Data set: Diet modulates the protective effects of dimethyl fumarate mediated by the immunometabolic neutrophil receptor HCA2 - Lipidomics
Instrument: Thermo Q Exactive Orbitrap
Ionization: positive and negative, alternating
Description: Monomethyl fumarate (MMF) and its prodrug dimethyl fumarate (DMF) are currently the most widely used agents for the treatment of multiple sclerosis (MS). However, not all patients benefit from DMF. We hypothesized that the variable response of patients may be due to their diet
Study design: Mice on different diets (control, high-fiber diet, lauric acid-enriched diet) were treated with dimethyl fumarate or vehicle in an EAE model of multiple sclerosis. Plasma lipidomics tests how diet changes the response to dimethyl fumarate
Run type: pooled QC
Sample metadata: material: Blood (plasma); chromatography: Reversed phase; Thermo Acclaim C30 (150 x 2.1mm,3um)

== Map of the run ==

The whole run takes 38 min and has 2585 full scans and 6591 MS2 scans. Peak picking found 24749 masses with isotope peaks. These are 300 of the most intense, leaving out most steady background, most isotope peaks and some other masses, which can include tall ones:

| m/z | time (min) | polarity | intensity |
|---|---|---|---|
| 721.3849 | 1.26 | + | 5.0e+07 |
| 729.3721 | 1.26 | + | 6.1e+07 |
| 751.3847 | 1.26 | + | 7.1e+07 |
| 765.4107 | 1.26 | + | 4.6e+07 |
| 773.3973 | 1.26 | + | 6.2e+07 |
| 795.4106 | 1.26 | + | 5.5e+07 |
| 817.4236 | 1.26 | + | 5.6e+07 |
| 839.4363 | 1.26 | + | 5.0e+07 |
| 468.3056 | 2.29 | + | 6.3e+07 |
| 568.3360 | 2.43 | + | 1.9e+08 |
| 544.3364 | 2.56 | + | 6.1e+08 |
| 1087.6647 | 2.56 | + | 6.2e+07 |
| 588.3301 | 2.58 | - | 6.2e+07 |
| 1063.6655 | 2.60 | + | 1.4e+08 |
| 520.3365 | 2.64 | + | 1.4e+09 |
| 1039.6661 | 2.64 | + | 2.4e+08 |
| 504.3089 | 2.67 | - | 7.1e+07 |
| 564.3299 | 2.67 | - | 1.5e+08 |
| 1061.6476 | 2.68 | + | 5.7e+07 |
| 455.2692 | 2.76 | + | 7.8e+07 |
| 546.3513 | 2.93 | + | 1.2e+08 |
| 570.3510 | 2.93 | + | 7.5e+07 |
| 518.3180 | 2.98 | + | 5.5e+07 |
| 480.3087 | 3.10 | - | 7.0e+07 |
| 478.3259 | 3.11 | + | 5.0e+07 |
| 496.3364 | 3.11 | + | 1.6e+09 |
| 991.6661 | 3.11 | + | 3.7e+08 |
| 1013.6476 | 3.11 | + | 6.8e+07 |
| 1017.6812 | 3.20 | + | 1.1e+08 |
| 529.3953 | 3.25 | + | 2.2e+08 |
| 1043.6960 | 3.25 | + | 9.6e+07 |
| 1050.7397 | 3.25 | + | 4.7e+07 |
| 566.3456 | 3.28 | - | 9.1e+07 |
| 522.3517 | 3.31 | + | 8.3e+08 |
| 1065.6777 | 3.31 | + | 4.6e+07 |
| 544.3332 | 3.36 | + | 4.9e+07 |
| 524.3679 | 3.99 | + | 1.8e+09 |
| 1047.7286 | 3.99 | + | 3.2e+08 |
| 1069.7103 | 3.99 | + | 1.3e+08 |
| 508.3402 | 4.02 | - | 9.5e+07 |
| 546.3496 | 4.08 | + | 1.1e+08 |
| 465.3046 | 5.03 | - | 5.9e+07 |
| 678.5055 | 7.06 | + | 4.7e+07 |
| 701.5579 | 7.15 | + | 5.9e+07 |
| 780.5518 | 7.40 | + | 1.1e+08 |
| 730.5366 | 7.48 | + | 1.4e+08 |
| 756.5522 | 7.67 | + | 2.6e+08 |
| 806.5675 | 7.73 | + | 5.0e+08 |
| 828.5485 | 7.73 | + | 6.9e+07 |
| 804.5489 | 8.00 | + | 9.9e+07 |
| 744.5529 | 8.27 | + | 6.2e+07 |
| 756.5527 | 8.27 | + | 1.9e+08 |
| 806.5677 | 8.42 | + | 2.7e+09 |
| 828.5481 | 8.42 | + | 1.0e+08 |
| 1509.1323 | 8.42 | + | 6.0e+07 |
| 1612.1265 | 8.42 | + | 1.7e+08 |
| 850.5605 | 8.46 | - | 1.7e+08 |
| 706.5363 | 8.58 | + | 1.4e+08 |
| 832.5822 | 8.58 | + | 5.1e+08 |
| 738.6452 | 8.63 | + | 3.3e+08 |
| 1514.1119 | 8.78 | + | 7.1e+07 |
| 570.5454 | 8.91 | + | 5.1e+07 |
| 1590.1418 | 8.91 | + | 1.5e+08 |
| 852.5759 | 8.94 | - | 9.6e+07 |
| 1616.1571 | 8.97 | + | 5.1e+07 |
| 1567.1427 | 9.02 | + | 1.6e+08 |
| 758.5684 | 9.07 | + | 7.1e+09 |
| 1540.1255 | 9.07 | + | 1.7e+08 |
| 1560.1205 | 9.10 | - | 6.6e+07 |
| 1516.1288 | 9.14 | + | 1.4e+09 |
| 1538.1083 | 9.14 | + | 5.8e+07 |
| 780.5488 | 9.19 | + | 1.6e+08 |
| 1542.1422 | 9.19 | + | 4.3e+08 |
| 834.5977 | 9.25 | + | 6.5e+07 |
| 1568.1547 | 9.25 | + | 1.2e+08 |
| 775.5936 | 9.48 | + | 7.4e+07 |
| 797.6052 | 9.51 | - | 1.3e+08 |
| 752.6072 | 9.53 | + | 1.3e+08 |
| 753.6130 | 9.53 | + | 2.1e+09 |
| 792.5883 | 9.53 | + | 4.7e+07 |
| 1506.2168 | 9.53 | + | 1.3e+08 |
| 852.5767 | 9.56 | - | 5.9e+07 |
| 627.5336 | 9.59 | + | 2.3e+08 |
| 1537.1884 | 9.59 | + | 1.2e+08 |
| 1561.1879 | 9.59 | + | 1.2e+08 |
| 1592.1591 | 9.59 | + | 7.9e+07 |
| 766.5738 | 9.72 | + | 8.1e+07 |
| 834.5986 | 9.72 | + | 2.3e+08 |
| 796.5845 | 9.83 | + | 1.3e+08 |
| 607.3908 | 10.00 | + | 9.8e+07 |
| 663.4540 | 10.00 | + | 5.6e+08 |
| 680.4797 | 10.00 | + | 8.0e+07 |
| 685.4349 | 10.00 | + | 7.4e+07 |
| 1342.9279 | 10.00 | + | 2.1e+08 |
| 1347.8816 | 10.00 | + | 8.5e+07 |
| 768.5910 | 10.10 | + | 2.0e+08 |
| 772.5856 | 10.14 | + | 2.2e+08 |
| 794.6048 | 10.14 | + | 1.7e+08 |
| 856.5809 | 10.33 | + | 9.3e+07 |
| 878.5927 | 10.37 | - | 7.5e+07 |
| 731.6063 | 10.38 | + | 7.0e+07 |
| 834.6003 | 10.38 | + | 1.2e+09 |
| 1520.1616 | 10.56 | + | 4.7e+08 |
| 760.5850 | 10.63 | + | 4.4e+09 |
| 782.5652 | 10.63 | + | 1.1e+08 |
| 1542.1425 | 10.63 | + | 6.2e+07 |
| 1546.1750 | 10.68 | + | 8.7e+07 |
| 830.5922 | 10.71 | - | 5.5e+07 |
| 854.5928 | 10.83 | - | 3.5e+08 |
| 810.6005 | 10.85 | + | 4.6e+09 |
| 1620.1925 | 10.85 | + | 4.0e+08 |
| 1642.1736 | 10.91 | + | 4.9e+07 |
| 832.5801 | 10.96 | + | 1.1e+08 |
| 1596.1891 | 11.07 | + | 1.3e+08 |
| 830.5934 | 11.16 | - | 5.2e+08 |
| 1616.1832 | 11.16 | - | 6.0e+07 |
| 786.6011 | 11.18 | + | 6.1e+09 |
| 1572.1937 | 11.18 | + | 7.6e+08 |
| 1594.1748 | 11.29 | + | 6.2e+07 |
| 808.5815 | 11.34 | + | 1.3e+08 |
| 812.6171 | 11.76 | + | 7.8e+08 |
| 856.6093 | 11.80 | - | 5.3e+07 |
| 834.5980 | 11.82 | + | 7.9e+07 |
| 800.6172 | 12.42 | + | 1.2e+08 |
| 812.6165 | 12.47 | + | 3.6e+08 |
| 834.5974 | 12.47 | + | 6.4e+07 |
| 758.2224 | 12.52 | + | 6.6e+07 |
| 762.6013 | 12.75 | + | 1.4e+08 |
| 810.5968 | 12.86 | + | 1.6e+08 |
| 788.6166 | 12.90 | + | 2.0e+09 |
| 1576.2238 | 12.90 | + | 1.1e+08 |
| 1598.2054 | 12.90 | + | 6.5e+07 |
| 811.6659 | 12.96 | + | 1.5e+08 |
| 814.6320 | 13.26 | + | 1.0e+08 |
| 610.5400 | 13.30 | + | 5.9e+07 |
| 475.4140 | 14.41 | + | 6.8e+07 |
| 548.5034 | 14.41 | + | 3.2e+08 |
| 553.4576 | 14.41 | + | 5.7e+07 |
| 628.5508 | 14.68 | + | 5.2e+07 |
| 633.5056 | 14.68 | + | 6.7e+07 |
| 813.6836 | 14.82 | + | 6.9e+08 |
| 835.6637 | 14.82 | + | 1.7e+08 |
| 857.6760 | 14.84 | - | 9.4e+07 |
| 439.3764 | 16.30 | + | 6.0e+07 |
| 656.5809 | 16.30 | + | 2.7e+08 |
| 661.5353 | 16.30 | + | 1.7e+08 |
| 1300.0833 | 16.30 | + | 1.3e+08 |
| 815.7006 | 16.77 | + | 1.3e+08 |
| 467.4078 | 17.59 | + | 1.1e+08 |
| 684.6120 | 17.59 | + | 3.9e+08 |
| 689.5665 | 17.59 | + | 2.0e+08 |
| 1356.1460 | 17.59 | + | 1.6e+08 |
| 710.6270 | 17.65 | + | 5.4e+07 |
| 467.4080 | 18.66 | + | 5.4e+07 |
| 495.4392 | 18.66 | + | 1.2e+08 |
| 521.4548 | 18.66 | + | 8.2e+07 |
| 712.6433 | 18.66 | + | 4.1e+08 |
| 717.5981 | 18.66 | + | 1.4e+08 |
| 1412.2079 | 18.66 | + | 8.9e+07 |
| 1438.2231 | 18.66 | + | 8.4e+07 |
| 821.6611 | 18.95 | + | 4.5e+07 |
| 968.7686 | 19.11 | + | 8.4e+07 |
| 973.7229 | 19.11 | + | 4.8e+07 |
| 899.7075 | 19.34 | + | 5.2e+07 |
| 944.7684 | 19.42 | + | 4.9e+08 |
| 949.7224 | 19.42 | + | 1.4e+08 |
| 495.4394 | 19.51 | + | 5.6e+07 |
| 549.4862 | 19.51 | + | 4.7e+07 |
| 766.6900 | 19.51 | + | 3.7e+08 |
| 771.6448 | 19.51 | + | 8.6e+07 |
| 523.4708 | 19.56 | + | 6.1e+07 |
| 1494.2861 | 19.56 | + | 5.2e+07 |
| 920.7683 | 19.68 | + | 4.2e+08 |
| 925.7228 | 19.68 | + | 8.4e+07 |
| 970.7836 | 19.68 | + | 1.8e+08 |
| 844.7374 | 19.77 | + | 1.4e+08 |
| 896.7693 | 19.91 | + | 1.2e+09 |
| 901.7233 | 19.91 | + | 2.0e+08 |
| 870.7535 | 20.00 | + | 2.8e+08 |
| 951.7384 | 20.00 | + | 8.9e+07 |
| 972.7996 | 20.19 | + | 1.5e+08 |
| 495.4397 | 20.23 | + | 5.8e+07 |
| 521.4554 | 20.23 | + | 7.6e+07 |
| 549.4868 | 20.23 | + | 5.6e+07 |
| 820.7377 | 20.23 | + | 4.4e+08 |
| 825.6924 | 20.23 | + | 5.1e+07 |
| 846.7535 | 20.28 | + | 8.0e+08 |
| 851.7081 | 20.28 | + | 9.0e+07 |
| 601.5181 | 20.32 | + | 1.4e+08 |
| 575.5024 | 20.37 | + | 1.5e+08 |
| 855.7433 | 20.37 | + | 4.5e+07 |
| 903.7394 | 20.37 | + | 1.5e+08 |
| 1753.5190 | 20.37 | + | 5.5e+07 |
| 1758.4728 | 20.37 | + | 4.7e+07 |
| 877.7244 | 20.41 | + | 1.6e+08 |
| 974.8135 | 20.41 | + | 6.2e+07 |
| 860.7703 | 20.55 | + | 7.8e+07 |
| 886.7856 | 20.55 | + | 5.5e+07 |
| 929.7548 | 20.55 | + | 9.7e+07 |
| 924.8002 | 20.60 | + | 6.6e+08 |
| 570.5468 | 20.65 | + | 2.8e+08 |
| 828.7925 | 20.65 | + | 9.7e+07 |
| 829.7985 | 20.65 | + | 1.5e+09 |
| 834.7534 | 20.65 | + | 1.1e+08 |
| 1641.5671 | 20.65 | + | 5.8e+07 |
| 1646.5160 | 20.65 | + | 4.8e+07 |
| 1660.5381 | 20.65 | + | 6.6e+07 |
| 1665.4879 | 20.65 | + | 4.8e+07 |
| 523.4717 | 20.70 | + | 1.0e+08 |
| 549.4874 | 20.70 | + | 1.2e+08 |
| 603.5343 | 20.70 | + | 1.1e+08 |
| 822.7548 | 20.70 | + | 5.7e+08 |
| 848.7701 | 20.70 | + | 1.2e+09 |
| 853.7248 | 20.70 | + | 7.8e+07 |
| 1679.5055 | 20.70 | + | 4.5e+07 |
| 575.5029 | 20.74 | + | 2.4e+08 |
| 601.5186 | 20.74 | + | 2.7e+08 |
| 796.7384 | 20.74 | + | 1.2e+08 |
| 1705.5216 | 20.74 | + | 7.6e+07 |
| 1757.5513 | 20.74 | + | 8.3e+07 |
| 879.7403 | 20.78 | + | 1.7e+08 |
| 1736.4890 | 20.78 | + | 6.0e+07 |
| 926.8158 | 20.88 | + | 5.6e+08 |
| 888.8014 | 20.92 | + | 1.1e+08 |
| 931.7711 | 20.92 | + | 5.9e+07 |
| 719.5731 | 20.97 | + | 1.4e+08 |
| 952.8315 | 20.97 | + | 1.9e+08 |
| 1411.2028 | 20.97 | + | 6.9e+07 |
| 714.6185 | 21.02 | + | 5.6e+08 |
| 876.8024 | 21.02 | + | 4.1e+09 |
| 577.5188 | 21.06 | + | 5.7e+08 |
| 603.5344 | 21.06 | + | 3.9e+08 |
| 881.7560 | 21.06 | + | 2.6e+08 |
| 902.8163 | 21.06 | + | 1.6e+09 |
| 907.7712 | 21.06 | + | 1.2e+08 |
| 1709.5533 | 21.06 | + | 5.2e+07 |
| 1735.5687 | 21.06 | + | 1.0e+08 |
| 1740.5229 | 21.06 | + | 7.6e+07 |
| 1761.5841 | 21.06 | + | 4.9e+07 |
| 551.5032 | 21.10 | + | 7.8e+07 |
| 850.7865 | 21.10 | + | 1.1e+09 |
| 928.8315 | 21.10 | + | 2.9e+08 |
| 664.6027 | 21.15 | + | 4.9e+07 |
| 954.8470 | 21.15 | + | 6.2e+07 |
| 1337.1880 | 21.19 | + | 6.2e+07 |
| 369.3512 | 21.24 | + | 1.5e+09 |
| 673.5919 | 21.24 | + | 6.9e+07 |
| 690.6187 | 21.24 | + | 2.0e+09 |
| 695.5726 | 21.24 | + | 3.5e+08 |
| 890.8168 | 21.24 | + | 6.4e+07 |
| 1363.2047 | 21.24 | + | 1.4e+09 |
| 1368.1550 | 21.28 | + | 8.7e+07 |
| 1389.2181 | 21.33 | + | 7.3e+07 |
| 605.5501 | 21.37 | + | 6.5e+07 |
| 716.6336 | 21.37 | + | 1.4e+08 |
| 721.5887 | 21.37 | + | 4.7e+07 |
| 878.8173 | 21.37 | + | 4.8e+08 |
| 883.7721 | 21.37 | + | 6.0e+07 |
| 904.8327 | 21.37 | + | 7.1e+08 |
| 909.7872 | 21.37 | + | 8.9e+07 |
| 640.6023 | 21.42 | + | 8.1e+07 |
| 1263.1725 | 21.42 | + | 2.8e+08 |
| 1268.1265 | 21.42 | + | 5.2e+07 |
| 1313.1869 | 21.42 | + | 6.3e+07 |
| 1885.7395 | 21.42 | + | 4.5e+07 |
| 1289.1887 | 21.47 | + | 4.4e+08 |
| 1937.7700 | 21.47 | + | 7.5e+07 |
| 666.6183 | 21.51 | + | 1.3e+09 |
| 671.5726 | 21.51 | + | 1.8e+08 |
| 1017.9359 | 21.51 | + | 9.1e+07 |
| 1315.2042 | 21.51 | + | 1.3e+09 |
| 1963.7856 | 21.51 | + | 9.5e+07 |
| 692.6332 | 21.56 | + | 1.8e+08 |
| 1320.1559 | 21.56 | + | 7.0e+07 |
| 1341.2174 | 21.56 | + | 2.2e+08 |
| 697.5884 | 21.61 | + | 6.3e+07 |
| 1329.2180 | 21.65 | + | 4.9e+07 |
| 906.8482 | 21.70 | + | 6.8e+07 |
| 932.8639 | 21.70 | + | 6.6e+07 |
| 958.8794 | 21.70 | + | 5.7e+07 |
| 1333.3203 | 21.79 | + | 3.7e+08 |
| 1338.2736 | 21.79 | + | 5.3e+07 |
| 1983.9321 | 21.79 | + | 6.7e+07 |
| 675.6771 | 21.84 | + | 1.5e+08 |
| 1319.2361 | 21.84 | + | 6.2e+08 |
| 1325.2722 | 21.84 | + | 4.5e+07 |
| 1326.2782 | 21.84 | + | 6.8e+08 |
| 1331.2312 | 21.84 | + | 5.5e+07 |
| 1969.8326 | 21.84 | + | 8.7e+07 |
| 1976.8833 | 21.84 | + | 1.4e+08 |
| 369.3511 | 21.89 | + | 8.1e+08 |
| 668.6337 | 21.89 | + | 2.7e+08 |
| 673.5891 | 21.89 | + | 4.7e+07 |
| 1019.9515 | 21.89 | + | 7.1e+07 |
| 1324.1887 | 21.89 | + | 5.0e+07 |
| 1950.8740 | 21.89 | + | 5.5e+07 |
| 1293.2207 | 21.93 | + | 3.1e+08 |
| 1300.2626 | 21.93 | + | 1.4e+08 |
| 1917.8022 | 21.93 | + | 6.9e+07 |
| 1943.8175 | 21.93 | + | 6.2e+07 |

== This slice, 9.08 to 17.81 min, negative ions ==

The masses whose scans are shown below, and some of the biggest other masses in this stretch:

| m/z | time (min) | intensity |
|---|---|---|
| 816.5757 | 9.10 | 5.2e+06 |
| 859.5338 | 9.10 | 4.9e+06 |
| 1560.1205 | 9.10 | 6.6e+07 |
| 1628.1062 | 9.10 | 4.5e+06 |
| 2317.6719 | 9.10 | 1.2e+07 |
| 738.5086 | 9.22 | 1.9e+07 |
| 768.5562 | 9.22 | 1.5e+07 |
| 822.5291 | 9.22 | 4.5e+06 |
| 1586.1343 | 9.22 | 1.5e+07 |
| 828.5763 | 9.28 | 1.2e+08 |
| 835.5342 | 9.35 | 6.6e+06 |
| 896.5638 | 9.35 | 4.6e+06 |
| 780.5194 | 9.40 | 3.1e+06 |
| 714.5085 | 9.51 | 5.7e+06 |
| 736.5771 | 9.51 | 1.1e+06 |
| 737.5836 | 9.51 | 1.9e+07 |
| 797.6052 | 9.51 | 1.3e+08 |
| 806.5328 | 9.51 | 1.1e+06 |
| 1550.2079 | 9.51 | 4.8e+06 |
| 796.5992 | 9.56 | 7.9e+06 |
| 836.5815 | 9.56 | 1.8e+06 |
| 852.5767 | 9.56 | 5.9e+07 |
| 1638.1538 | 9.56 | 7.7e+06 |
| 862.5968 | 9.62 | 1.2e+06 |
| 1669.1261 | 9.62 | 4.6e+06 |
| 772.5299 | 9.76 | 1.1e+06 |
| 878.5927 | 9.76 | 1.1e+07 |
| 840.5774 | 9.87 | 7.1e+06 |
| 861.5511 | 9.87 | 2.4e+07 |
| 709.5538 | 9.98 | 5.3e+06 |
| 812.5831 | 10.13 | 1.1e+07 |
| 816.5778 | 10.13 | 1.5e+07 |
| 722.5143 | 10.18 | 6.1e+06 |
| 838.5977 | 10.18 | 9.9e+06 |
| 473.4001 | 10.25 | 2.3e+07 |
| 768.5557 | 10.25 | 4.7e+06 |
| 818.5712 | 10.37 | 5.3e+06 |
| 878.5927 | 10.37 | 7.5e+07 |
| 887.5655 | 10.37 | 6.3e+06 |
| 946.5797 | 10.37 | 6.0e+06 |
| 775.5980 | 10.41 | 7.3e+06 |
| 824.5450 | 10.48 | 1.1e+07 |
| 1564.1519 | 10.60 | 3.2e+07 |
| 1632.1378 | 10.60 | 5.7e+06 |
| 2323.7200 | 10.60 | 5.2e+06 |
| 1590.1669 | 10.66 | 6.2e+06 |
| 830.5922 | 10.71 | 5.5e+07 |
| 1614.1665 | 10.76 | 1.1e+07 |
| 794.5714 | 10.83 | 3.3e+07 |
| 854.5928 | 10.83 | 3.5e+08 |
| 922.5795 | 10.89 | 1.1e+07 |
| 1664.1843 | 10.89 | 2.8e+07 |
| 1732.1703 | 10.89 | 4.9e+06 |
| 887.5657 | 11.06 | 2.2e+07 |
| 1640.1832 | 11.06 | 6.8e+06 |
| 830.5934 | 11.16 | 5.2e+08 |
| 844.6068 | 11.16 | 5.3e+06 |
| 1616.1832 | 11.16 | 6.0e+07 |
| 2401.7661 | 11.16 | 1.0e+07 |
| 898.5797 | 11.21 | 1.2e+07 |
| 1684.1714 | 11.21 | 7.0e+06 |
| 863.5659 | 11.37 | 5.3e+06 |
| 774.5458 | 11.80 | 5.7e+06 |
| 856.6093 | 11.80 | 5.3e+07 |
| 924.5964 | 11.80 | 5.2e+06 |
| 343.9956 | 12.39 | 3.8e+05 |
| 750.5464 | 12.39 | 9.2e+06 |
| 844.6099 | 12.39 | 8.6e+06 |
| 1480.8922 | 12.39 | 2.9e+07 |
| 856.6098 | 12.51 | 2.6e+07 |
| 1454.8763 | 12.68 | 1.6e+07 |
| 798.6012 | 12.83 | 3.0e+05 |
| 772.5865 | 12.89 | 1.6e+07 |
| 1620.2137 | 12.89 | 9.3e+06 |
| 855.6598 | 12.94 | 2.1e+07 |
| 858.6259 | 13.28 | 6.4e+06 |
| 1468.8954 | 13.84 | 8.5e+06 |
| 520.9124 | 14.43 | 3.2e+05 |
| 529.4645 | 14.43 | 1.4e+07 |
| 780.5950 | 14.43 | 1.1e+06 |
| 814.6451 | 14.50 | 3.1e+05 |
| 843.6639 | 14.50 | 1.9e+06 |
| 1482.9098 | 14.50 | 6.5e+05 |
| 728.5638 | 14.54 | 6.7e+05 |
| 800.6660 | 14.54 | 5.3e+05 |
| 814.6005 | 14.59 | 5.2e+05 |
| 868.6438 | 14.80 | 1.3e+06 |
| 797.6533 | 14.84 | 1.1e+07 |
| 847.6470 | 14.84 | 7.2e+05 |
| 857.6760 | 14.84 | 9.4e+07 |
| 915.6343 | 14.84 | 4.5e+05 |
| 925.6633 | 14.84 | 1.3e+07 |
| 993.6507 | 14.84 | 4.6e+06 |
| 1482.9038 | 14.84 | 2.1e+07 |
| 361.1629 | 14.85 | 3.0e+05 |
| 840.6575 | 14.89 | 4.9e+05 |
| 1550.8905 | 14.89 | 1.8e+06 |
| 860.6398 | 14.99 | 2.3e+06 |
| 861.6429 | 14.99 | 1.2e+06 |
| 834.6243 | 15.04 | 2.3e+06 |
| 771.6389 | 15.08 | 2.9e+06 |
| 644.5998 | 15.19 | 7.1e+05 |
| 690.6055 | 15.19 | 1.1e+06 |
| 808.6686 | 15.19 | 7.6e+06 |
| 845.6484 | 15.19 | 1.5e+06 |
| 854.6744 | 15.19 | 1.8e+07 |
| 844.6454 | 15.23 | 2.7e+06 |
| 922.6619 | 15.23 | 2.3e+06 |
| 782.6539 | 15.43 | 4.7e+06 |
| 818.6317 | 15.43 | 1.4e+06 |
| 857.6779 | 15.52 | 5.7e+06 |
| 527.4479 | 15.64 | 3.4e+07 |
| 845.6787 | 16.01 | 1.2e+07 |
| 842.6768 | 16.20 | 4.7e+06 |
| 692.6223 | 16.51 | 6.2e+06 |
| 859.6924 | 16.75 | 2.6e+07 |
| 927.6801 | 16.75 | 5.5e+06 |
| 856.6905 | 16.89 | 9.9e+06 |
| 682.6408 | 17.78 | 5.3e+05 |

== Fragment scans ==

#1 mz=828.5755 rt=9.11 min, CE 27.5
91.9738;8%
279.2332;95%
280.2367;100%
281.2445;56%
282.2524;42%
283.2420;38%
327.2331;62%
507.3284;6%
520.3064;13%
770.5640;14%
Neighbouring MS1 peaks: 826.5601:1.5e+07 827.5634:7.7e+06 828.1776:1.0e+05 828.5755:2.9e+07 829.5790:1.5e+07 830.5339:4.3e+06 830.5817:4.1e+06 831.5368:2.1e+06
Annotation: Ion formula C45H83NO10P-; adduct and structure open.

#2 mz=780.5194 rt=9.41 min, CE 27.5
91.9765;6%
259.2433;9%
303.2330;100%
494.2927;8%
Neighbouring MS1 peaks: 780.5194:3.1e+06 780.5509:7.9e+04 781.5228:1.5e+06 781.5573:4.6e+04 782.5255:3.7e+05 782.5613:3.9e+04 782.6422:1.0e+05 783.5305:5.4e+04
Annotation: Best ion formula, uncertain: C43H75NO9P-.
Structure candidates for C43H76NO9P [M-H]-, most likely first:
- CCCCCC=CCC=CCC=CCC=CCCCC(=O)OC(COC(C)=O)COP(=O)(O)OCCNC(=O)CCCCCCCCCCCCCCC, p=21%
- CCCCCC=CCC=CCC=CCC=CCCCC(=O)OCC(COP(=O)(O)OCCNC(=O)CCCCCCCCCCCCCCC)OC(C)=O, p=8%
- other, p=71%
Assigned peaks:
- 494.2927 = C23H45NO8P-
- 303.2330 = C20H31O2-
- 259.2433 = C19H31-

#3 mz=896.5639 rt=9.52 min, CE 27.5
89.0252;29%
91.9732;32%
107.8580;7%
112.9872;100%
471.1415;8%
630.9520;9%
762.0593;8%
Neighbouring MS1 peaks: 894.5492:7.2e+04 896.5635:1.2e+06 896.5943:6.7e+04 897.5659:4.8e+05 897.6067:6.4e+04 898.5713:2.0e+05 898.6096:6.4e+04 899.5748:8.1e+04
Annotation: Best ion formula, uncertain: C48H83NO12P-. Another ion of the same compound would help confirm this.
Assigned peaks:
- 112.9872 = C4HO4-
- 89.0252 = C3H5O3-

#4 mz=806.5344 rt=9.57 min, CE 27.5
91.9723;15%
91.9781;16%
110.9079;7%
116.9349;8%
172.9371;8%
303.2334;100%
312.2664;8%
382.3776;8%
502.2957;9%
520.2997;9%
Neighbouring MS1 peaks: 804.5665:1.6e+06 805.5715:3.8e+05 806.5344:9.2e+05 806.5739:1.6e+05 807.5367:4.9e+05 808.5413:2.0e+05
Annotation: Ion C45H77NO9P-, likely [M-H]- of C45H78NO9P; structure open. Class: Glycerophospholipids.
Structure candidates for C45H78NO9P [M-H]-, most likely first:
- CCC=CCC=CCC=CCC=CCCCCCCC(=O)OCC(COP(=O)(O)OCCNC(=O)CCCCCCCCCC=CCCCCCC)OC(C)=O, p=10%
- CCCCCC=CCC=CCC=CCC=CCCCC(=O)OC(COC(C)=O)COP(=O)(O)OCCNC(=O)CCCCCCCCCC=CCCCCCC, p=6%
- CCC=CCC=CCC=CCC=CCCCCCCC(=O)OCC(COP(=O)(O)OCCNC(=O)CCCCC)OC(=O)CCCCCCCC=CCCCC, p=5%
- other, p=79%
Assigned peaks:
- 502.2957 = C25H45NO7P-
- 303.2334 = C20H31O2-

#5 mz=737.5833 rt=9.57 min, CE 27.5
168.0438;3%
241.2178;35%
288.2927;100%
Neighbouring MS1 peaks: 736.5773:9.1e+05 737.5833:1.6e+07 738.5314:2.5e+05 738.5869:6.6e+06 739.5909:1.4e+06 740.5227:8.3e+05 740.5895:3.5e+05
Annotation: Tentative formulas, best first: C39H82N2O8P- 0.27. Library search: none.

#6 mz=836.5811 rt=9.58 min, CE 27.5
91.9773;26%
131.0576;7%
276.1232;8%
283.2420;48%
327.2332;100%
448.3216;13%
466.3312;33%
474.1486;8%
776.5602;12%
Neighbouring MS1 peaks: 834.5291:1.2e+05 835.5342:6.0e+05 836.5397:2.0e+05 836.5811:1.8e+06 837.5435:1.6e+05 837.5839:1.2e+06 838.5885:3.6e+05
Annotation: Probably PC O-38:6, C46H82NO7P, as [M+HCOO]-.
Assigned peaks:
- 776.5602 = C45H79NO7P- (loss of C2H4O2)
- 283.2420 = C21H31-

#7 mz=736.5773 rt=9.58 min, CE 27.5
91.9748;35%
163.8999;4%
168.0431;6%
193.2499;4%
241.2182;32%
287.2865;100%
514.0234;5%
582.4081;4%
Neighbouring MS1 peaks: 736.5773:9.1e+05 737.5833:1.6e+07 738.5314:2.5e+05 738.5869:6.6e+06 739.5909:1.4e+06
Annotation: No formula scored well. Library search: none.

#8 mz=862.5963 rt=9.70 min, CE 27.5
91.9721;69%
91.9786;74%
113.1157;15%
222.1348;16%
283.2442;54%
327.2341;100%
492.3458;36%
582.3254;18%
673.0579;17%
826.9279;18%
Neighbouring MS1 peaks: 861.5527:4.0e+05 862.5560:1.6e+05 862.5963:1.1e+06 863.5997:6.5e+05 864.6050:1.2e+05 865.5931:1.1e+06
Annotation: Probably PC O-40:7, C48H84NO7P, as [M+HCOO]-. This scan alone may not settle the call.
Assigned peaks:
- 582.3254 = C30H49NO8P-
- 283.2442 = C21H31-
- 222.1348 = C9H20NO5-

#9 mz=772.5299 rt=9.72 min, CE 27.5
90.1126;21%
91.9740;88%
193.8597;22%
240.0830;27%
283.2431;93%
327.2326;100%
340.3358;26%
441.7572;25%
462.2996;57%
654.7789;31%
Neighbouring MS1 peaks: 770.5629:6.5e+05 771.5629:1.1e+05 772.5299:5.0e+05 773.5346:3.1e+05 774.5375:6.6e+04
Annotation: Probably PE O-40:8, C45H76NO7P, as [M-H]-.
Assigned peaks:
- 283.2431 = C21H31-
- 240.0830 = C18H10N-

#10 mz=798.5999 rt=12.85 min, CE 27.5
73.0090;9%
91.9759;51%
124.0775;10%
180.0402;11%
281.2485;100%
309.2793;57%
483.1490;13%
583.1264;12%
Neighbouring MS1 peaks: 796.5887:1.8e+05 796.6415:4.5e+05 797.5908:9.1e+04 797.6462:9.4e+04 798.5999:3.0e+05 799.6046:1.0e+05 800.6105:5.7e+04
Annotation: Ion C45H85NO8P-, likely [M-H]- of C45H86NO8P; structure open.
Structure candidates for C45H86NO8P [M-H]-, most likely first:
- CCCCCCC=CCCCCCCCCCCCC(=O)OC(COC(=O)CCCCCCCCCC=CCCCCCC)COP(=O)(O)OCCN(C)C, p=11%
- other, p=89%
Assigned peaks:
- 309.2793 = C20H37O2-
- 281.2485 = C18H33O2-
- 124.0775 = C7H10NO-

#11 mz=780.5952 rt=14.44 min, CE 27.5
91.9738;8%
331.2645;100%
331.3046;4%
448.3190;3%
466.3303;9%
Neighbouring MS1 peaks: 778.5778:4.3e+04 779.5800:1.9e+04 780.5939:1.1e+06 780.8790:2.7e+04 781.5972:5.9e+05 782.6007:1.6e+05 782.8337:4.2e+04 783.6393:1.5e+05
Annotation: Probably PE O-40:4, C45H84NO7P, as [M-H]-.
Assigned peaks:
- 466.3303 = C23H49NO6P-
- 331.2645 = C22H35O2-

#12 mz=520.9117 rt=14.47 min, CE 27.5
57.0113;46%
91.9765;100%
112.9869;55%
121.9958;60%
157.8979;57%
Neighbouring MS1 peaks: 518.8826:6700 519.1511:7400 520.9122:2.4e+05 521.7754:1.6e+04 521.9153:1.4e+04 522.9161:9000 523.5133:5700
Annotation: Reads as inorganic or metal-containing ion.

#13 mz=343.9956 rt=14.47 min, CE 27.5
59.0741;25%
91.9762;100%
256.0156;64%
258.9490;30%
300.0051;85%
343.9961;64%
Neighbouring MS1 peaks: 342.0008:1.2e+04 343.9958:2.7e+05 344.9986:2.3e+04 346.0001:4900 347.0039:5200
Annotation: Mass differences fit CO2 to 300.0051. Tentative formulas, best first: C7H11N3O9PS- 0.14. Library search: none.

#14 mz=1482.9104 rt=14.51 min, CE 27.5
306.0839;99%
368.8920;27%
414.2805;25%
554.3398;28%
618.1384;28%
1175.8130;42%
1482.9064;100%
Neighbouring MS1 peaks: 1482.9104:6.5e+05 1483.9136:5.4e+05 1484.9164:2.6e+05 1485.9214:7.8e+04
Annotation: Best ion formula, uncertain: C73H132N3O27-. Class: Sphingolipids. This scan alone may not settle the call.
Structure candidates for C73H133N3O27 [M-H]-, most likely first:
- CCCCCCCCCCCCCC=CC(O)C(COC1OC(CO)C(OC2OC(CO)C(OC3OC(CO)C(O)C(O)C3NC(C)=O)C(OC3(C(=O)O)CC(O)C(NC(=O)CO)C(C(O)C(O)CO)O3)C2O)C(O)C1O)NC(=O)CCCCCCCCCCCCCCCCCCCCCCC, p=14%
- GM2 t18:0/24:1, CCCCCCCCC=CCCCCCCCCCCCCCC(=O)NC(COC1OC(CO)C(OC2OC(CO)C(OC3OC(CO)C(O)C(O)C3NC(C)=O)C(OC3(C(=O)O)CC(O)C(NC(C)=O)C(C(O)C(O)CO)O3)C2O)C(O)C1O)C(O)C(O)CCCCCCCCCCCCCC, p=3%
- other, p=83%
Assigned peaks:
- 1482.9064 = precursor
- 306.0839 = C11H16NO9-

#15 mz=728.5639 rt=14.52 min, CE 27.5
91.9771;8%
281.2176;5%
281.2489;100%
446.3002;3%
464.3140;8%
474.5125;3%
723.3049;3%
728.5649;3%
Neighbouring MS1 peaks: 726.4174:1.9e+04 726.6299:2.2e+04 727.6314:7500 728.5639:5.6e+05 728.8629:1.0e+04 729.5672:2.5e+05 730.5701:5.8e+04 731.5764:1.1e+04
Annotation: Best ion formula, uncertain: C41H79NO7P-.
Assigned peaks:
- 728.5649 = precursor
- 464.3140 = C23H47NO6P-
- 281.2489 = C18H33O2-

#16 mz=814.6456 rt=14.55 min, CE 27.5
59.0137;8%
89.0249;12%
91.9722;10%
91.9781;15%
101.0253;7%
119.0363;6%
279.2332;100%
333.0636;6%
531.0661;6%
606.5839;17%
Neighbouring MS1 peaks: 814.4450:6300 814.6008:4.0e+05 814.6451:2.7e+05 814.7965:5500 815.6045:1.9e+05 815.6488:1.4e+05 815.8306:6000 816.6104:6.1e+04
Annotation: Best ion formula, uncertain: C46H88NO10-. Another ion of the same compound would help confirm this. The spectrum may be mixed.
Assigned peaks:
- 606.5839 = C39H76NO3-
- 279.2332 = C18H31O2-
- 119.0363 = C4H7O4-
- 101.0253 = C4H5O3-
- 89.0249 = C3H5O3-
- 59.0137 = C2H3O2-

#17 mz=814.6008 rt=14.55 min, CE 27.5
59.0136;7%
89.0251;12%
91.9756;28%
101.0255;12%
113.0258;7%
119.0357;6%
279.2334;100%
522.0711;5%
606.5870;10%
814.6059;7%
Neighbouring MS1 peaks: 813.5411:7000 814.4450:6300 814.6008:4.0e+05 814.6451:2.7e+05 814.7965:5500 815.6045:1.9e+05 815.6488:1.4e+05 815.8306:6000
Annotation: Best ion formula, uncertain: C43H86NNaO9P-. Another ion of the same compound would help confirm this.
Assigned peaks:
- 814.6059 = precursor
- 119.0357 = C4H7O4-
- 113.0258 = C5H5O3-
- 101.0255 = C4H5O3-
- 89.0251 = C3H5O3-
- 59.0136 = C2H3O2-

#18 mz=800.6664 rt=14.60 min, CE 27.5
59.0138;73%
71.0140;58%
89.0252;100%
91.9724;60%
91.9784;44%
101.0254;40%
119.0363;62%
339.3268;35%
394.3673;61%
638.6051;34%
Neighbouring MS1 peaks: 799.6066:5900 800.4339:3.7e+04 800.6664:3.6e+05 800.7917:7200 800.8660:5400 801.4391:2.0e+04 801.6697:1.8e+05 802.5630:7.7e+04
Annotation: A weak lead: HexCer 40:0;O3, C46H91NO9, [M-H]-.
Assigned peaks:
- 394.3673 = C25H48NO2-
- 339.3268 = C22H43O2-
- 119.0363 = C4H7O4-
- 101.0254 = C4H5O3-
- 89.0252 = C3H5O3-
- 71.0140 = C3H3O2-
- 59.0138 = C2H3O2-

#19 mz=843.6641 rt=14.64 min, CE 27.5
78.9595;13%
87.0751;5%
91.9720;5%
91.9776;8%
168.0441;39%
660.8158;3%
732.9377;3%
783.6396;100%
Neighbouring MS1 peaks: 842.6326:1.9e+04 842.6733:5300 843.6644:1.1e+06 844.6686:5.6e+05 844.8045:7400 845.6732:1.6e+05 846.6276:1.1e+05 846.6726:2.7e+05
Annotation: Probably SM 41:2;O2, C46H91N2O6P, as [M+HCOO]-.
Assigned peaks:
- 783.6396 = C45H88N2O6P- (loss of C2H4O2)
- 168.0441 = C4H11NO4P-
- 78.9595 = O3P-

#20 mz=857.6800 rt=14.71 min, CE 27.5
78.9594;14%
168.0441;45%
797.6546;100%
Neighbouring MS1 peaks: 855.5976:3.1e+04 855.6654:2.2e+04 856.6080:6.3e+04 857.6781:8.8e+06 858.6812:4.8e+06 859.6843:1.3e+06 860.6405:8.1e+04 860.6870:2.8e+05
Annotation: Lipid SM 42:2;O2 (C47H93N2O6P, [M+HCOO]-); chains and positions are not fixed.
Assigned peaks:
- 797.6546 = C46H90N2O6P- (loss of C2H4O2)
- 168.0441 = C4H11NO4P-
- 78.9594 = O3P-

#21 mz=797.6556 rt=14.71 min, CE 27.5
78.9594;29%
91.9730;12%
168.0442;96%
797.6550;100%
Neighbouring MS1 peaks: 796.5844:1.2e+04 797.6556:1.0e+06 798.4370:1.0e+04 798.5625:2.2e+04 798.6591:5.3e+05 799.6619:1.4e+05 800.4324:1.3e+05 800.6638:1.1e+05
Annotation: Comes out with scan 20, whose fragments include this mass, so it may be a piece formed before the scan. Going by this scan only: Probably SM 41:2;O2, C46H91N2O6P, as [M-H]-.
Assigned peaks:
- 797.6550 = precursor
- 168.0442 = C4H11NO4P-
- 78.9594 = O3P-

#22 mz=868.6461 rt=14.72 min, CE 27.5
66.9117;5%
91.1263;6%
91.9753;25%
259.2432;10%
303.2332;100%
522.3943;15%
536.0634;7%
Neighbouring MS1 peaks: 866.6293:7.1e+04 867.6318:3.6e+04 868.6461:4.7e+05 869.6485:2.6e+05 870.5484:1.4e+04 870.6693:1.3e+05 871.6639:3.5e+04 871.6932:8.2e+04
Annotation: A weak lead: PC O-40:4, C48H90NO7P, [M+HCOO]-.
Assigned peaks:
- 522.3943 = C27H57NO6P-
- 303.2332 = C20H31O2-
- 259.2432 = C19H31-

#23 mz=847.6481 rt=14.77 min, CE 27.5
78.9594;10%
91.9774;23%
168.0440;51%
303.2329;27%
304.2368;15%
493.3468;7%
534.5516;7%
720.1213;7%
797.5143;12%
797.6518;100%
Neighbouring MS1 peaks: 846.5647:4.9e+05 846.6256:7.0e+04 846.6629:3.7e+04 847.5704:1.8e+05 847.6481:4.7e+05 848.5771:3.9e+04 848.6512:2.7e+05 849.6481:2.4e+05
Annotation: Appears at about the same time as scan 20, and the two masses fit one molecule, C47H93N2O6P, as [M+HCOO]- there and [M+Cl]- here. So this ion is probably C47H93ClN2O6P-.

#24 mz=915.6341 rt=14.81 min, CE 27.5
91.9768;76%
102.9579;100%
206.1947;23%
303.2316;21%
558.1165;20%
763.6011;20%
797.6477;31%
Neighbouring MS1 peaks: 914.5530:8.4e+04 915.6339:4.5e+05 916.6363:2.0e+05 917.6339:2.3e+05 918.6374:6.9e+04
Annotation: Best ion formula, uncertain: C48H94ClN2NaO8P-. Another ion of the same compound would help confirm this.

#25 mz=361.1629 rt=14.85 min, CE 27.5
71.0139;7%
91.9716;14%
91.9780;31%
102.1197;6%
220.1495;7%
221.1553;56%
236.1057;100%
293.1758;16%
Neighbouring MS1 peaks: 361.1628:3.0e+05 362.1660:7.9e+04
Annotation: Ion C18H26NaO6-, likely [M-H+HCOONa]- of C17H26O4; structure open. Another ion of the same compound would help confirm this.
Assigned peaks:
- 221.1553 = C14H21O2-
- 71.0139 = C3H3O2-

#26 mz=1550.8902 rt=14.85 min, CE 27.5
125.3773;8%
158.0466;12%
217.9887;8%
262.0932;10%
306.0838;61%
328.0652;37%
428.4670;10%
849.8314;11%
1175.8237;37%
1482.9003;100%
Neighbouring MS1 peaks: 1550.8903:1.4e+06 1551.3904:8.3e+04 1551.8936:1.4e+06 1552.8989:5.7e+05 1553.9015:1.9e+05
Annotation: [M-H+HCOONa]- of C73H133N3O27; a weak lead is CCCCCCCCCCCCCC=CC(O)C(COC1OC(CO)C(OC2OC(CO)C(OC3OC(CO)C(O)C(O)C3NC(C)=O)C(OC3(C(=O)O)CC(O)C(NC(=O)CO)C(C(O)C(O)CO)O3)C2O)C(O)C1O)NC(=O)CCCCCCCCCCCCCCCCCCCCCCC or something close to it. Another ion of the same compound would help confirm this.
Assigned peaks:
- 158.0466 = C6H8NO4-

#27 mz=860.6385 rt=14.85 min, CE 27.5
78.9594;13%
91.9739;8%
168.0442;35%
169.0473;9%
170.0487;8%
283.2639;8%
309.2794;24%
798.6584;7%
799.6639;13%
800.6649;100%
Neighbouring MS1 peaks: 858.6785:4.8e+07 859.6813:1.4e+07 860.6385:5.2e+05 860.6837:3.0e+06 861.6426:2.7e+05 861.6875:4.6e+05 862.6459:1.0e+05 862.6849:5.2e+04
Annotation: Best ion formula, uncertain: C47H91NO10P-. The spectrum may be mixed.

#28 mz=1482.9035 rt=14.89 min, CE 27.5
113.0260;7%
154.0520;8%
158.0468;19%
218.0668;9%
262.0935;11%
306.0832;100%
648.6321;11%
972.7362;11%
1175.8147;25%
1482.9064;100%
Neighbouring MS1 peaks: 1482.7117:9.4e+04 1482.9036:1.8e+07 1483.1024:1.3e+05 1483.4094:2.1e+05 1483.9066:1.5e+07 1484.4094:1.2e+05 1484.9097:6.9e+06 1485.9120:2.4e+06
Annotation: Appears at about the same time as scan 26, and the two masses fit one molecule, C73H133N3O27, as [M-H+HCOONa]- there and [M-H]- here. So this ion is probably C73H132N3O27-.
Assigned peaks:
- 1482.9064 = precursor
- 306.0832 = C11H16NO9-
- 262.0935 = C10H16NO7-
- 218.0668 = C8H12NO6-
- 158.0468 = C6H8NO4-
- 154.0520 = C7H8NO3-
- 113.0260 = C5H5O3-

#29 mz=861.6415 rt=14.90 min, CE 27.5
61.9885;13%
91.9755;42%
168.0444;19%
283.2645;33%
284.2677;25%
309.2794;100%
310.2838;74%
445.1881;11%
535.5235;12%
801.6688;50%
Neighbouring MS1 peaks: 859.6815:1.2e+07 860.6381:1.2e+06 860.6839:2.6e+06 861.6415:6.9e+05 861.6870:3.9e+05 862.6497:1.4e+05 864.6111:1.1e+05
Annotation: Ion formula C47H91NO10P-; adduct and structure open. Class: Glycerophospholipids. What was isolated is the M+1 isotope of that ion.

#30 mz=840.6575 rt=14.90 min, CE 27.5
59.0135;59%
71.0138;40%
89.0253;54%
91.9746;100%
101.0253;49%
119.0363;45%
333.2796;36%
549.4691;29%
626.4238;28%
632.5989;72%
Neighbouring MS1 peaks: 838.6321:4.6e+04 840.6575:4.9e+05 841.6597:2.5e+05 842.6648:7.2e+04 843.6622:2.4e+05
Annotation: Best ion formula, uncertain: C48H90NO10-.
Assigned peaks:
- 632.5989 = C41H78NO3-
- 333.2796 = C22H37O2-
- 119.0363 = C4H7O4-
- 101.0253 = C4H5O3-
- 89.0253 = C3H5O3-
- 71.0138 = C3H3O2-
- 59.0135 = C2H3O2-

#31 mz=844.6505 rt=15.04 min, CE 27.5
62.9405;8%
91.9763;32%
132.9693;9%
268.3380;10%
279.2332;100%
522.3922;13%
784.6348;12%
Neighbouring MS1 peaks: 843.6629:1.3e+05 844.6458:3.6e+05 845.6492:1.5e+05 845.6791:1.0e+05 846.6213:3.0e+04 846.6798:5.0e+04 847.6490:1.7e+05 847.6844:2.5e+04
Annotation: A weak lead: PC O-38:2, C46H90NO7P, [M+HCOO]-.
Assigned peaks:
- 522.3922 = C27H57NO6P-
- 279.2332 = C18H31O2-
- 132.9693 = C3H2O4P-

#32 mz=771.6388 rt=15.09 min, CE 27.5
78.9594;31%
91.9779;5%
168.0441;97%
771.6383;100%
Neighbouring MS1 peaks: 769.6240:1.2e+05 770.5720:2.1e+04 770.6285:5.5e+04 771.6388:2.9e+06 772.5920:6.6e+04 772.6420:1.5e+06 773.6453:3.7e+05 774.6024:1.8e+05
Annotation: Ion C44H88N2O6P-, likely [M-H]- of C44H89N2O6P; structure open. Class: Sphingolipids.
Assigned peaks:
- 771.6383 = precursor
- 168.0441 = C4H11NO4P-
- 78.9594 = O3P-

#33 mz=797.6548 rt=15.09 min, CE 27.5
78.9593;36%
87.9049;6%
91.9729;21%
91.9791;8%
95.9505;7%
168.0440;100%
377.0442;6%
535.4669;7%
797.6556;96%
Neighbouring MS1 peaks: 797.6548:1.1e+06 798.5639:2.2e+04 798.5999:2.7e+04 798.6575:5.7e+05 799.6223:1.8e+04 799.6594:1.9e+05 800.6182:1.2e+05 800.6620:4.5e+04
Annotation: This mass peaks at the same time as that of scan 20, whose fragments include this mass, so it may be a piece formed before the scan. Without that clue: Probably SM 41:2;O2, C46H91N2O6P, as [M-H]-.
Assigned peaks:
- 797.6556 = precursor
- 168.0440 = C4H11NO4P-
- 78.9593 = O3P-

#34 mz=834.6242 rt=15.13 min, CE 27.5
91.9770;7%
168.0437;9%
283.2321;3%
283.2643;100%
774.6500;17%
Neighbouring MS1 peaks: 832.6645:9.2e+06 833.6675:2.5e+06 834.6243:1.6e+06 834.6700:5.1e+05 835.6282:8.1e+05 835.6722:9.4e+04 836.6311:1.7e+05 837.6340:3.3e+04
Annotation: Probably PC 36:0, C44H88NO8P, as [M+HCOO]-.
Assigned peaks:
- 283.2643 = C18H35O2-
- 168.0437 = C4H11NO4P-

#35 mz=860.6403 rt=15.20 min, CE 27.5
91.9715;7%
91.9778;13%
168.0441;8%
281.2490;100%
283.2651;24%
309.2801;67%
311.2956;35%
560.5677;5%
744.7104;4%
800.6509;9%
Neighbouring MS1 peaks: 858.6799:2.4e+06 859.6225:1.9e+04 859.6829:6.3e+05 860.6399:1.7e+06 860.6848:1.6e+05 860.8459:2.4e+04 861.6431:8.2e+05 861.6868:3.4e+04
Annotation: Ion C47H91NO10P-, likely [M+HCOO]- of C46H90NO8P; structure open.
Assigned peaks:
- 311.2956 = C20H39O2-
- 309.2801 = C20H37O2-
- 283.2651 = C18H35O2-
- 281.2490 = C18H33O2-
- 168.0441 = C4H11NO4P-

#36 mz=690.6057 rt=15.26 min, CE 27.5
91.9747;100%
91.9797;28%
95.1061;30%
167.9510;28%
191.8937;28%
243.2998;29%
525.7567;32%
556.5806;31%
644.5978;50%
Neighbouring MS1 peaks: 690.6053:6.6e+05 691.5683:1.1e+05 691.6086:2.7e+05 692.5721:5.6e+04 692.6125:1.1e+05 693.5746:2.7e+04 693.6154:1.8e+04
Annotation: Best ion formula, uncertain: C43H80NO5-.
Assigned peaks:
- 644.5978 = C42H78NO3- (loss of CH2O2)
- 556.5806 = C39H74N-

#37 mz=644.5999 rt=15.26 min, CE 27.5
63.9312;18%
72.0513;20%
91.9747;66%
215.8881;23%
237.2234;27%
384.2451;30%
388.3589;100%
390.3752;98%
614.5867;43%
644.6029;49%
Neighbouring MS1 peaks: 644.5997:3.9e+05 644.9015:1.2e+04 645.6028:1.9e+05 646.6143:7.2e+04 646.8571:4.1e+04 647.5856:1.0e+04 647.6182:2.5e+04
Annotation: Appears at about the same time as scan 36, whose fragments include this mass, so it may be a piece broken off in the ion source. From this scan alone: Ion C42H78NO3-, likely [M-H]- of C42H79NO3; structure open. Class: Sphingolipids.
Assigned peaks:
- 644.6029 = precursor
- 614.5867 = C41H76NO2- (loss of CH2O)
- 390.3752 = C26H48NO-
- 388.3589 = C26H46NO-
- 237.2234 = C16H29O-

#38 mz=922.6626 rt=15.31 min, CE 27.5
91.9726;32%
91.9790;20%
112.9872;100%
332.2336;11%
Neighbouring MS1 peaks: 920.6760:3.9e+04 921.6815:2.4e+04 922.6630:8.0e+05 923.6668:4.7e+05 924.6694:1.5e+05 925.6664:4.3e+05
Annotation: Probably HexCer 42:2;O2, C48H91NO8, as [M+CF3COO]-. Another ion of the same compound would help confirm this.

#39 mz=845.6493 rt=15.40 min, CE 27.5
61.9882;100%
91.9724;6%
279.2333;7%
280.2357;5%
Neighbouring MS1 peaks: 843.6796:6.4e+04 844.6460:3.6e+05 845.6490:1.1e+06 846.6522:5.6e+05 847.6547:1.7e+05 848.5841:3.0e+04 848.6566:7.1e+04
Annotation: Best ion formula, uncertain: C47H91NO9P-. What was isolated is the M+1 isotope of that ion.

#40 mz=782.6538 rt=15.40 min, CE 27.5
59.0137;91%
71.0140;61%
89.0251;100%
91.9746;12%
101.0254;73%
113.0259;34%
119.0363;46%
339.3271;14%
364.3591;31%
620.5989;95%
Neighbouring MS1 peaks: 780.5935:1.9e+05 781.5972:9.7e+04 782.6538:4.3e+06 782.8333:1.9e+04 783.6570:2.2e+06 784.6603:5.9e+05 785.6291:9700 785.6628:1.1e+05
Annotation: Lipid HexCer 40:1;O2 (C46H89NO8, [M-H]-); chains and positions are not fixed.
Assigned peaks:
- 620.5989 = C40H78NO3-
- 364.3591 = C24H46NO-
- 339.3271 = C22H43O2-
- 119.0363 = C4H7O4-
- 113.0259 = C5H5O3-
- 101.0254 = C4H5O3-
- 89.0251 = C3H5O3-
- 71.0140 = C3H3O2-
- 59.0137 = C2H3O2-

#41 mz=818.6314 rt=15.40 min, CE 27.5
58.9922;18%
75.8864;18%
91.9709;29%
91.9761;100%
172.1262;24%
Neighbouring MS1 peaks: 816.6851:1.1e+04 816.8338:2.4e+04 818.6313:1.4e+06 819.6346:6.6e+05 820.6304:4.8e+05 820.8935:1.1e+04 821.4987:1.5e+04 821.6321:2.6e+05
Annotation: Appears at about the same time as scan 40, and together they fit one molecule, C46H89NO8, as [M-H]- there and [M+Cl]- here. Probably HexCer 40:1;O2, C46H89NO8, as [M+Cl]-. Another ion of the same compound would help confirm this.

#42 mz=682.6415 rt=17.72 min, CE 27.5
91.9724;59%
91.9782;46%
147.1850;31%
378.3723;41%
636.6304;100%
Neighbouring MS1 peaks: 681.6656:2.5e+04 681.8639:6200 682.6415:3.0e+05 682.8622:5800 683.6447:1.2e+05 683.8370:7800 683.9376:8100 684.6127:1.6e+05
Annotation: Reads as inorganic or metal-containing ion.

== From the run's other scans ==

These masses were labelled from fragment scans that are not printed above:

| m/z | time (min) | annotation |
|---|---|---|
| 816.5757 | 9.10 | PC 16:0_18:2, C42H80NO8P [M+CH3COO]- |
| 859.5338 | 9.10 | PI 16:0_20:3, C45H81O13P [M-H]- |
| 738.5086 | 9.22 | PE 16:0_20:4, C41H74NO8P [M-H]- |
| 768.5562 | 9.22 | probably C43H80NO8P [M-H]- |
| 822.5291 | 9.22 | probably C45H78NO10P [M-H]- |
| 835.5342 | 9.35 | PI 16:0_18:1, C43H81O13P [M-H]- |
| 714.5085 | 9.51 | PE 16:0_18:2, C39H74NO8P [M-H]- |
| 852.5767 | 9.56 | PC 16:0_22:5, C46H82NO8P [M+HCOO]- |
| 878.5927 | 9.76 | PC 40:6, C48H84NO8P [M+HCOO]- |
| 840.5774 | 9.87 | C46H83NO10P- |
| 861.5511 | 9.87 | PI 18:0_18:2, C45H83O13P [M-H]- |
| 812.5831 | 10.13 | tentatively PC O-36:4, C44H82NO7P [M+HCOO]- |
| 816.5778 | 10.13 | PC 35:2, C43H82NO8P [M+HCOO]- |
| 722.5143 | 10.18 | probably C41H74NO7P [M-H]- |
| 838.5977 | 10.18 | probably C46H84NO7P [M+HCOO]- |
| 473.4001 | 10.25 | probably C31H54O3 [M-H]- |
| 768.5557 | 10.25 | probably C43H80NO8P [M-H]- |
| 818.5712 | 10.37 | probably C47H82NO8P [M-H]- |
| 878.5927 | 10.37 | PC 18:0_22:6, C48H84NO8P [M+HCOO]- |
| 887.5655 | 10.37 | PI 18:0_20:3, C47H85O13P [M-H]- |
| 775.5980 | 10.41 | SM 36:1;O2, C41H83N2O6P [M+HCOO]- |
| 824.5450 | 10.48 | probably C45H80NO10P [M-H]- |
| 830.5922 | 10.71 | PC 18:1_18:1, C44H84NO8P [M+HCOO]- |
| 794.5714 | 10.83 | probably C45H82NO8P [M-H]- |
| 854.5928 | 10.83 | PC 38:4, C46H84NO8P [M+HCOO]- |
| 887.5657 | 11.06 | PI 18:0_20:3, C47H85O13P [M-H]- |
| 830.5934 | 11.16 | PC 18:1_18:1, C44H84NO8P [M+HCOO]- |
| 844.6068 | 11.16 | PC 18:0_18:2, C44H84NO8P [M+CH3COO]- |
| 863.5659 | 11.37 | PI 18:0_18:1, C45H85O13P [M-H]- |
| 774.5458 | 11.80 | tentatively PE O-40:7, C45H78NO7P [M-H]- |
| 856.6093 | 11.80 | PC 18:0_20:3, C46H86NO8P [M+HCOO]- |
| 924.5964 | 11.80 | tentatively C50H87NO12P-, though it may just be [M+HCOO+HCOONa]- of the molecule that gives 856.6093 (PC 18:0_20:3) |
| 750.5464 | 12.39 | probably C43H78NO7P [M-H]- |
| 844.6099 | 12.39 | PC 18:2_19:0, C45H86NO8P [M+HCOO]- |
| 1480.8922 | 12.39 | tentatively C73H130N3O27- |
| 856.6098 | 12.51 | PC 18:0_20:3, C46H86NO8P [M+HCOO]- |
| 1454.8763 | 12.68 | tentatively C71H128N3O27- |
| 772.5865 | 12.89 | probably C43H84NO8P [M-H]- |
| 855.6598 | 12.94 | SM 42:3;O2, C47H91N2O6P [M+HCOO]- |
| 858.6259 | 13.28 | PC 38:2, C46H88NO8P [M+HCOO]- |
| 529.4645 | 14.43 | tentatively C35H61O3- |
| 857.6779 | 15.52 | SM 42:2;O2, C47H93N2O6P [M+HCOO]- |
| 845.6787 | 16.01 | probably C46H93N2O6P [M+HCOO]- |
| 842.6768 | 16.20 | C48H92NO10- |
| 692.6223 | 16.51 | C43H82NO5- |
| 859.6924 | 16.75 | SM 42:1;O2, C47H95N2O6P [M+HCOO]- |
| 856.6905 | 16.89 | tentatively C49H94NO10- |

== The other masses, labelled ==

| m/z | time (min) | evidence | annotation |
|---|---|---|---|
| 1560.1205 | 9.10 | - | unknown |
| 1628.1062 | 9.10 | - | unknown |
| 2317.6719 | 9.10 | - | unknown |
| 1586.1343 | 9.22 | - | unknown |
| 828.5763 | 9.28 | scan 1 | probably C45H83NO10P- |
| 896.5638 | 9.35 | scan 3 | tentatively C48H83NO12P- |
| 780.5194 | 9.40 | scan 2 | tentatively C43H75NO9P- |
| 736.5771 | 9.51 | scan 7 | unknown |
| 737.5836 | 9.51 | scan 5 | unknown |
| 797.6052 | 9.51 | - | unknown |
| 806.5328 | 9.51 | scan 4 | probably C45H78NO9P [M-H]- |
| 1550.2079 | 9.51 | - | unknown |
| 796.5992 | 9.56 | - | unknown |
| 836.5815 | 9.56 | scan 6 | likely PC O-38:6, C46H82NO7P [M+HCOO]- |
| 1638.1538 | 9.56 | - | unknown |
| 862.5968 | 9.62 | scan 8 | likely PC O-40:7, C48H84NO7P [M+HCOO]- |
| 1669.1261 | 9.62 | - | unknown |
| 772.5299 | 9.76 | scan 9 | likely PE O-40:8, C45H76NO7P [M-H]- |
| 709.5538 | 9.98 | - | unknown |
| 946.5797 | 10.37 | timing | probably [M+HCOO+HCOONa]- of the molecule that gives 878.5927 (PC 18:0_22:6) |
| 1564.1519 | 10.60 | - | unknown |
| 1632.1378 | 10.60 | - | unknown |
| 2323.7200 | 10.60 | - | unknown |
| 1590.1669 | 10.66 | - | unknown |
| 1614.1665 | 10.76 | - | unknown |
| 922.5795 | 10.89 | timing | probably [M+HCOO+HCOONa]- of the molecule that gives 854.5928 (PC 38:4) |
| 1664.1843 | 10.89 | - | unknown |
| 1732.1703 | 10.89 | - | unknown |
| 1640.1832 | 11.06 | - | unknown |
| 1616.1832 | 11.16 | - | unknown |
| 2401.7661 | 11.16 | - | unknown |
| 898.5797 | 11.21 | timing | probably [M+HCOO+HCOONa]- of the molecule that gives 830.5934 (PC 18:1_18:1) |
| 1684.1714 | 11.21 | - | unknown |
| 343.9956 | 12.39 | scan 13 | unknown |
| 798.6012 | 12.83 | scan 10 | probably C45H86NO8P [M-H]- |
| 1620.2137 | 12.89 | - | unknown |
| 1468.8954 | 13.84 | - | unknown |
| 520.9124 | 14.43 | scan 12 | probably an inorganic or metal-containing ion |
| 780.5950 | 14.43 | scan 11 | likely PE O-40:4, C45H84NO7P [M-H]- |
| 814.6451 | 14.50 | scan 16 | tentatively C46H88NO10- (the spectrum may be mixed) |
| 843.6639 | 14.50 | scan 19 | likely SM 41:2;O2, C46H91N2O6P [M+HCOO]- |
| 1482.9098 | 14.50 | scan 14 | tentatively C73H132N3O27- |
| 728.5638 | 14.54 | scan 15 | tentatively C41H79NO7P- |
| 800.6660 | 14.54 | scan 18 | tentatively HexCer 40:0;O3, C46H91NO9 [M-H]- |
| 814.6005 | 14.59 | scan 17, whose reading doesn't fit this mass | unknown |
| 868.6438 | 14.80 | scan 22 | tentatively PC O-40:4, C48H90NO7P [M+HCOO]- |
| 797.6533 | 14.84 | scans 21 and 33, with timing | likely SM 41:2;O2, C46H91N2O6P [M-H]-, though it may just be an in-source fragment of the molecule that gives 857.6760 (SM 42:2;O2) |
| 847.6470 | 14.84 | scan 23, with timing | probably [M+Cl]- of the molecule that gives 857.6760 (SM 42:2;O2) |
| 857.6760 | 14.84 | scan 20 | SM 42:2;O2, C47H93N2O6P [M+HCOO]- |
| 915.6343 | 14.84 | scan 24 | tentatively C48H94ClN2NaO8P- |
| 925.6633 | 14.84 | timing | probably [M+HCOO+HCOONa]- of the molecule that gives 857.6760 (SM 42:2;O2) |
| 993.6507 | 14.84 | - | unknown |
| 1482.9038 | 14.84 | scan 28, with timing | probably [M-H]- of the molecule that gives 1550.8905 (C73H133N3O27) |
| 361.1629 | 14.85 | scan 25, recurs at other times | probably C17H26O4 [M-H+HCOONa]- (perhaps background, or a peak's tail) |
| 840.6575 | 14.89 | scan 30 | tentatively C48H90NO10- |
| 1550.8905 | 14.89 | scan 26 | tentatively CCCCCCCCCCCCCC=CC(O)C(COC1OC(CO)C(OC2OC(CO)C(OC3OC(CO)C(O)C(O)C3NC(C)=O)C(OC3(C(=O)O)CC(O)C(NC(=O)CO)C(C(O)C(O)CO)O3)C2O)C(O)C1O)NC(=O)CCCCCCCCCCCCCCCCCCCCCCC or an isomer, C73H133N3O27 [M-H+HCOONa]- |
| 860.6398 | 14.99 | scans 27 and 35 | probably C46H90NO8P [M+HCOO]- |
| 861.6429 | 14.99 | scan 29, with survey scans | probably an isotope peak of 860.6398 |
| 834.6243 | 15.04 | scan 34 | likely PC 36:0, C44H88NO8P [M+HCOO]- |
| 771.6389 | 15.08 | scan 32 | probably C44H89N2O6P [M-H]- |
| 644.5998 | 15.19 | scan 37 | probably C42H79NO3 [M-H]- |
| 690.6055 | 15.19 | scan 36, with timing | probably [M+HCOO]- of the molecule that gives 644.5998 (C42H79NO3) |
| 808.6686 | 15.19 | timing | probably [M-H]- of the molecule that gives 922.6619 (likely HexCer 42:2;O2) |
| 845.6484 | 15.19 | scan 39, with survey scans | probably an isotope peak of 844.6454 |
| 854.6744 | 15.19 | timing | probably [M+HCOO]- of the molecule that gives 922.6619 (likely HexCer 42:2;O2) |
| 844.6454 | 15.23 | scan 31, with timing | tentatively PC O-38:2, C46H90NO7P [M+HCOO]-, though it may just be [M+Cl]- of the molecule that gives 922.6619 (likely HexCer 42:2;O2) |
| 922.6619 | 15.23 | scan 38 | likely HexCer 42:2;O2, C48H91NO8 [M+CF3COO]- |
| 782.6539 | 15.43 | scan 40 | HexCer 40:1;O2, C46H89NO8 [M-H]- |
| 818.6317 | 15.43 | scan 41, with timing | probably [M+Cl]- of the molecule that gives 782.6539 (HexCer 40:1;O2) |
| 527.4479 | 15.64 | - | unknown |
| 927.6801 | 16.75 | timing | probably [M+HCOO+HCOONa]- of the molecule that gives 859.6924 (SM 42:1;O2) |
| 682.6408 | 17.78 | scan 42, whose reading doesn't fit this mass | unknown |

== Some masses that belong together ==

- At 10.37 min, 2 masses probably come from one molecule, PC 18:0_22:6 (C48H84NO8P): 878.5927 [M+HCOO]- and 946.5797 [M+HCOO+HCOONa]-.
- At 10.83 min, 2 masses probably come from one molecule, PC 38:4 (C46H84NO8P): 854.5928 [M+HCOO]- and 922.5795 [M+HCOO+HCOONa]-.
- At 11.16 min, 2 masses probably come from one molecule, PC 18:1_18:1 (C44H84NO8P): 830.5934 [M+HCOO]- and 898.5797 [M+HCOO+HCOONa]-.
- At 14.84 min, 3 masses probably come from one molecule, SM 42:2;O2 (C47H93N2O6P): 857.6760 [M+HCOO]-, 847.6470 [M+Cl]- and 925.6633 [M+HCOO+HCOONa]-.
- At 14.89 min, 2 masses probably come from one molecule, tentatively CCCCCCCCCCCCCC=CC(O)C(COC1OC(CO)C(OC2OC(CO)C(OC3OC(CO)C(O)C(O)C3NC(C)=O)C(OC3(C(=O)O)CC(O)C(NC(=O)CO)C(C(O)C(O)CO)O3)C2O)C(O)C1O)NC(=O)CCCCCCCCCCCCCCCCCCCCCCC or an isomer (C73H133N3O27): 1550.8905 [M-H+HCOONa]- and 1482.9038 [M-H]-.
- At 15.19 min, 2 masses probably come from one molecule, C42H79NO3: 644.5998 [M-H]- and 690.6055 [M+HCOO]-.
- At 15.23 min, 3 masses probably come from one molecule, likely HexCer 42:2;O2 (C48H91NO8): 922.6619 [M+CF3COO]-, 808.6686 [M-H]- and 854.6744 [M+HCOO]-.
- At 15.43 min, 2 masses probably come from one molecule, HexCer 40:1;O2 (C46H89NO8): 782.6539 [M-H]- and 818.6317 [M+Cl]-.
- At 16.75 min, 2 masses probably come from one molecule, SM 42:1;O2 (C47H95N2O6P): 859.6924 [M+HCOO]- and 927.6801 [M+HCOO+HCOONa]-.